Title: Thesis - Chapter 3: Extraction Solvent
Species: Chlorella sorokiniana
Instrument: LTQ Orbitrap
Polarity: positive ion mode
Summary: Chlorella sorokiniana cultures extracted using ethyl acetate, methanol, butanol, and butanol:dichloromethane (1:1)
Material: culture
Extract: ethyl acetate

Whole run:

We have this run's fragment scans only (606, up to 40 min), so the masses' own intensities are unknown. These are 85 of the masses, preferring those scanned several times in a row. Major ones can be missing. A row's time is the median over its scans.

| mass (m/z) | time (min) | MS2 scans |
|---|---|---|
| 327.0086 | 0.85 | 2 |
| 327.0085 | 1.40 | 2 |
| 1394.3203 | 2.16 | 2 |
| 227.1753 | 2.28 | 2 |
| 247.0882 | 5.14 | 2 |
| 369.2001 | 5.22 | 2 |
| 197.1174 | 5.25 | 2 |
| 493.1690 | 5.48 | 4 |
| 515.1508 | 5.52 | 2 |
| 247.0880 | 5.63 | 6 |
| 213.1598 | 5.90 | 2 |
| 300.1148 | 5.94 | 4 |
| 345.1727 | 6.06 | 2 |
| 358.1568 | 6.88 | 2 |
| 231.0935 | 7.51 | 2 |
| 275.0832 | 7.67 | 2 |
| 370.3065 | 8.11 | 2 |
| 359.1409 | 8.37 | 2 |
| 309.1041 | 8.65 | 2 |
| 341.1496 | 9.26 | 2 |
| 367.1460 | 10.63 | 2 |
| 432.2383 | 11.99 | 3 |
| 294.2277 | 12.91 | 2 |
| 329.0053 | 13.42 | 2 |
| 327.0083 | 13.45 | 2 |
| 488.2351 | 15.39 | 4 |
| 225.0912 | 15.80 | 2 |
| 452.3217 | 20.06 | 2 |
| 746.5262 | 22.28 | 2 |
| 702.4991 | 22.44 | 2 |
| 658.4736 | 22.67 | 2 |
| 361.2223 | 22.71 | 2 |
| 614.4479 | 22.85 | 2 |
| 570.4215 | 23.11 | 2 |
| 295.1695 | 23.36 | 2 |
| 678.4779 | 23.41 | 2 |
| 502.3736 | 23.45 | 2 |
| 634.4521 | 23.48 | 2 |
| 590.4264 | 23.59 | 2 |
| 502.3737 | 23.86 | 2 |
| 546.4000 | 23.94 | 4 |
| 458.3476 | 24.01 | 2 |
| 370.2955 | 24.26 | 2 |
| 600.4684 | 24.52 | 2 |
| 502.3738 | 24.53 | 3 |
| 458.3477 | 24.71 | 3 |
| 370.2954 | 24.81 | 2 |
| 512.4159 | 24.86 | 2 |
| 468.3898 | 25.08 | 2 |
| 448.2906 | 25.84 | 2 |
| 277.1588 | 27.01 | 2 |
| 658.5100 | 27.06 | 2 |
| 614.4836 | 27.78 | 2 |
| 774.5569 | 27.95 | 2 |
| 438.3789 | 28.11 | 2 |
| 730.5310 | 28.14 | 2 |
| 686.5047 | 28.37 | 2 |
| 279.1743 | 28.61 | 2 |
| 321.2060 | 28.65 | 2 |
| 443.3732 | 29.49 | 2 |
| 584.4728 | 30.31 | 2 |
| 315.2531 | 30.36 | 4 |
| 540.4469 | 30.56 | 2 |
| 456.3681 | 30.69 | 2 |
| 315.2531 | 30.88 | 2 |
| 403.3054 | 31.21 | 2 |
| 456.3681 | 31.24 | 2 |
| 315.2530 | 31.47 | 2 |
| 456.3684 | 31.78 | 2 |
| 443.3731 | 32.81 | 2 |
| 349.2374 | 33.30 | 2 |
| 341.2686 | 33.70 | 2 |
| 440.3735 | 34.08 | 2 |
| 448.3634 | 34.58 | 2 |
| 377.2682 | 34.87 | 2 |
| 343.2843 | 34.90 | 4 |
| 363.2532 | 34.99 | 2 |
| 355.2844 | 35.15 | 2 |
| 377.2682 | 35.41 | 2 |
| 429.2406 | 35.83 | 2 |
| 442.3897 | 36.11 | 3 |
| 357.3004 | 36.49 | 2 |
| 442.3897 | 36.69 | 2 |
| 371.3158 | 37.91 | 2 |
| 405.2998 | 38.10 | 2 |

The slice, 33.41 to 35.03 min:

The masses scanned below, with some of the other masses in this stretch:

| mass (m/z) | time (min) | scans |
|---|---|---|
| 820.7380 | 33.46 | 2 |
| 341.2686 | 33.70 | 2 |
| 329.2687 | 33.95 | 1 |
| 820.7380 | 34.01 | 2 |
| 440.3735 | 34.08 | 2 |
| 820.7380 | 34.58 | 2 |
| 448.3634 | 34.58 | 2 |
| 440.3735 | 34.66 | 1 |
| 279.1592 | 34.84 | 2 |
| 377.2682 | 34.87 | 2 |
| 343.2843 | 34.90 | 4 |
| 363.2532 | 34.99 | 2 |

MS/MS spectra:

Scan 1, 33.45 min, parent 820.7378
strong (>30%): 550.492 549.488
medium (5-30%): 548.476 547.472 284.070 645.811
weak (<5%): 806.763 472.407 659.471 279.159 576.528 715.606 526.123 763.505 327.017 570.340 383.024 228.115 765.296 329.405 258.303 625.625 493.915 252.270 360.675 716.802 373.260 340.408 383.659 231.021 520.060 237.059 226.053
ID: Lipid: TG 48:2 (C51H94O6, [M+NH4]+).
Peak formulas, by exact mass:
  549.488 = C35H65O4+
  547.472 = C35H63O4+

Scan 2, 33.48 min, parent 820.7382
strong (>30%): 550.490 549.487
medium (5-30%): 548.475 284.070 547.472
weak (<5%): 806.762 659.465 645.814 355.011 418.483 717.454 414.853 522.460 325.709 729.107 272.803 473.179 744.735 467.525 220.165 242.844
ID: Lipid: TG 48:2 (C51H94O6, [M+NH4]+). Only the total of carbons and double bonds is known.
Peak formulas, by exact mass:
  549.487 = C35H65O4+
  547.472 = C35H63O4+

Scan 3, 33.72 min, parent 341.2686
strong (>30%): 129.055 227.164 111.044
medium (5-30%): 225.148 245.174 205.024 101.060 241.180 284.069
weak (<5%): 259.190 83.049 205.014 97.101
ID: Ion C20H37O4+, likely [M+H]+ of C20H36O4; structure open. Likely class: Fatty Acyls.
Peak formulas, by exact mass:
  245.174 = C13H25O4+ loss of C7H12
  241.180 = C14H25O3+ loss of C6H12O
  227.164 = C13H23O3+ loss of C7H14O
  225.148 = C13H21O3+ loss of C7H16O
  129.055 = C6H9O3+
  111.044 = C6H7O2+
  101.060 = C5H9O2+

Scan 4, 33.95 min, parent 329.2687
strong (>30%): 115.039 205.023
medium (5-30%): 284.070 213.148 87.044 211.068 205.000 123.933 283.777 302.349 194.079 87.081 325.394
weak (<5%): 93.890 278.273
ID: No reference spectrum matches. No formula scored well. Low-mass fragments fit 115.039 C5H7O3+, 87.081 C5H11O+, 87.044 C4H7O2+.

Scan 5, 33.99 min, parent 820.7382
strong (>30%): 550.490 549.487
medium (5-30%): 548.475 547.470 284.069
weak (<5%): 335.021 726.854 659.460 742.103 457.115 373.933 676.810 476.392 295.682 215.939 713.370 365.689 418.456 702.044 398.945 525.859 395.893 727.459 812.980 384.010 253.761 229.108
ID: [M+NH4]+ of TG 48:2, C51H94O6 (rule-based lipid annotation).
Peak formulas, by exact mass:
  549.487 = C35H65O4+

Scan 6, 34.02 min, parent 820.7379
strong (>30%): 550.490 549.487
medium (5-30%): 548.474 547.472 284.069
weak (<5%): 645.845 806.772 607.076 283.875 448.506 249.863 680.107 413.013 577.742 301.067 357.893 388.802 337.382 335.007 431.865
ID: Lipid: TG 48:2 (C51H94O6, [M+NH4]+).
Peak formulas, by exact mass:
  549.487 = C35H65O4+
  547.472 = C35H63O4+

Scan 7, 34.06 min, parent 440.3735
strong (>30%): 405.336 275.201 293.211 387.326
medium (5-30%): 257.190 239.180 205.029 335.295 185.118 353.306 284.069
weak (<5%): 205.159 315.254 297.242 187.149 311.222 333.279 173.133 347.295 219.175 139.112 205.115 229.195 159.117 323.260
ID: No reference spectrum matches. Ranked ion formulas (unconfirmed): C26H50NO4+ 0.47. Neutral losses: H2O + NH3 to 405.336.

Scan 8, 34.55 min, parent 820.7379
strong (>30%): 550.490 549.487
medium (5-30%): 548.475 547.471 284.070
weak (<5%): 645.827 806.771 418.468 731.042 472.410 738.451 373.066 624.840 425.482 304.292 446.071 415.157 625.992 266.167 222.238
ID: Level 3: TG 48:2 | C51H94O6 | [M+NH4]+.
Peak formulas, by exact mass:
  549.487 = C35H65O4+
  547.471 = C35H63O4+

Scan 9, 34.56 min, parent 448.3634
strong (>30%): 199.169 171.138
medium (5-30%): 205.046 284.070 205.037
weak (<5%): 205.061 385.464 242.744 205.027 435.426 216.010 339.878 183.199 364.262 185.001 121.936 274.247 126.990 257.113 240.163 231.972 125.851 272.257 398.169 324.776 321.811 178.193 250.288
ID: Ion formula probably C24H50NO6+.
Peak formulas, by exact mass:
  199.169 = C12H23O2+
  171.138 = C10H19O2+
Candidates for C24H46O6 [M+NH4]+, with the chance of each:
  2-[2-(2-octanoyloxyethoxy)ethoxy]ethyl decanoate, CCCCCCCCCC(=O)OCCOCCOCCOC(=O)CCCCCCC: 0.15
  2-[2-[2-(2-ethylhexanoyloxy)ethoxy]ethoxy]ethyl decanoate, CCCCCCCCCC(=O)OCCOCCOCCOC(=O)C(CC)CCCC: 0.07
  none of these: 0.78

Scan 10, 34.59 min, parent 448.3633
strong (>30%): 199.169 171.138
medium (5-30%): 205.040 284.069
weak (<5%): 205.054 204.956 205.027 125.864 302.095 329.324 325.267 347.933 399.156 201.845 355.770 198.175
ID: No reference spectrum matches. Ranked ion formulas (unconfirmed): C24H50NO6+ 0.32. Low-mass fragments fit 171.138 C10H19O2+.

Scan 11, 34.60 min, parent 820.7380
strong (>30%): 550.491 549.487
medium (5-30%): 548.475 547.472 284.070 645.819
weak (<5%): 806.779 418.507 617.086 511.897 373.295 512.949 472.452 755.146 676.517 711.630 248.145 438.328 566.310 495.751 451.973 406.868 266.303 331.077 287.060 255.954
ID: [M+NH4]+ of TG 48:2, C51H94O6 (rule-based lipid annotation). Sum composition; the individual chains are not resolved.
Peak formulas, by exact mass:
  549.487 = C35H65O4+
  547.472 = C35H63O4+

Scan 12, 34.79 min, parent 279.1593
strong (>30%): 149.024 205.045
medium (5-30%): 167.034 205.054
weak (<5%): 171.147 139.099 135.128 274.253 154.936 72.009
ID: Ion formula probably C16H23O4+. Likely class: Benzene and substituted derivatives.
Peak formulas, by exact mass:
  167.034 = C8H7O4+ loss of C8H16
Candidates for C16H22O4 [M+H]+, with the chance of each:
  Diisobutyl phthalate, CC(C)COC(=O)c1ccccc1C(=O)OCC(C)C: 0.15
  none of these: 0.85

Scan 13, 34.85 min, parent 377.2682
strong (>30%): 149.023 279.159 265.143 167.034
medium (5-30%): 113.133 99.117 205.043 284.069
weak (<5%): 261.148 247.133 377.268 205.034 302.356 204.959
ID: Tentatively 2-O-decyl 1-O-pentyl benzene-1,2-dicarboxylate, CCCCCCCCCCOC(=O)c1ccccc1C(=O)OCCCCC or a related isomer (C23H36O4, [M+H]+).
Peak formulas, by exact mass:
  377.268 = C23H37O4+ precursor
  279.159 = C16H23O4+ loss of C7H14
  265.143 = C15H21O4+ loss of C8H16
  261.148 = C16H21O3+ loss of C7H16O
  167.034 = C8H7O4+
  113.133 = C8H17+
  99.117 = C7H15+

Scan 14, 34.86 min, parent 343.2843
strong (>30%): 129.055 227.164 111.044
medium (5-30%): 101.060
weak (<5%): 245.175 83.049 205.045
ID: Ion C20H39O4+, likely [M+H]+ of C20H38O4; structure open. Likely class: Fatty Acyls.
Peak formulas, by exact mass:
  245.175 = C13H25O4+ loss of C7H14
  227.164 = C13H23O3+ loss of C7H16O
  129.055 = C6H9O3+
  111.044 = C6H7O2+
  101.060 = C5H9O2+
Candidates for C20H38O4 [M+H]+, with the chance of each:
  diheptyl hexanedioate, CCCCCCCOC(=O)CCCCC(=O)OCCCCCCC: 0.43
  bis(2-ethylpentyl) hexanedioate, CCCC(CC)COC(=O)CCCCC(=O)OCC(CC)CCC: 0.04
  none of these: 0.53

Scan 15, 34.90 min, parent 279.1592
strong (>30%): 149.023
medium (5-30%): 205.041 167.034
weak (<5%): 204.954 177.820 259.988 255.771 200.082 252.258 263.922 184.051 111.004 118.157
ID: Ion C16H23O4+, likely [M+H]+ of C16H22O4; structure open. Likely class: Benzene and substituted derivatives.
Peak formulas, by exact mass:
  167.034 = C8H7O4+ loss of C8H16
Candidates for C16H22O4 [M+H]+, with the chance of each:
  Diisobutyl phthalate, CC(C)COC(=O)c1ccccc1C(=O)OCC(C)C: 0.11
  Dibutyl phthalate, CCCCOC(=O)c1ccccc1C(=O)OCCCC: 0.04
  none of these: 0.85

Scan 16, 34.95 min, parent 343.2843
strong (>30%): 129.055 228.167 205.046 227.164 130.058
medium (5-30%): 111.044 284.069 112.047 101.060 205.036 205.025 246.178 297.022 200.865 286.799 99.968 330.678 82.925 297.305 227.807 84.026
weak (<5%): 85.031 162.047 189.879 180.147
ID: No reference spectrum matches. No formula scored well. Low-mass fragments fit 129.055 C6H9O3+, 111.044 C6H7O2+, 101.060 C5H9O2+.

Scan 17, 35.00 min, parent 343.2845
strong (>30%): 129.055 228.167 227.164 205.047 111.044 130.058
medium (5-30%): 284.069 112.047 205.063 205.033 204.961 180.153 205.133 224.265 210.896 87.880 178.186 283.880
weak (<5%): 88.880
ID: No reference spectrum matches. No formula scored well. Low-mass fragments fit 129.055 C6H9O3+, 111.044 C6H7O2+.

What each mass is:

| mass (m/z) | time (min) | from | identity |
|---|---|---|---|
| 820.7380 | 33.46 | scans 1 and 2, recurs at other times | TG 48:2, C51H94O6 [M+NH4]+ (perhaps background, or a peak's tail) |
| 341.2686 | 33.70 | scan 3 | probably C20H36O4 [M+H]+ |
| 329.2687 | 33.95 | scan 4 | unknown |
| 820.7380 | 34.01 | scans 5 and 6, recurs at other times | TG 48:2, C51H94O6 [M+NH4]+ (perhaps background, or a peak's tail) |
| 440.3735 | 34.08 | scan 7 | unknown |
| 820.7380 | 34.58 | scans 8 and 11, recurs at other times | TG 48:2, C51H94O6 [M+NH4]+ (perhaps background, or a peak's tail) |
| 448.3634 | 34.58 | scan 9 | tentatively C24H50NO6+ |
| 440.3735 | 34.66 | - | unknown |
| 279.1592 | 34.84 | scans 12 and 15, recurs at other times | probably C16H22O4 [M+H]+ (perhaps background, or a peak's tail) |
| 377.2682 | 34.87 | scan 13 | tentatively 2-O-decyl 1-O-pentyl benzene-1,2-dicarboxylate or an isomer, C23H36O4 [M+H]+, usually a lab contaminant |
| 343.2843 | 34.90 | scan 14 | probably C20H38O4 [M+H]+ |
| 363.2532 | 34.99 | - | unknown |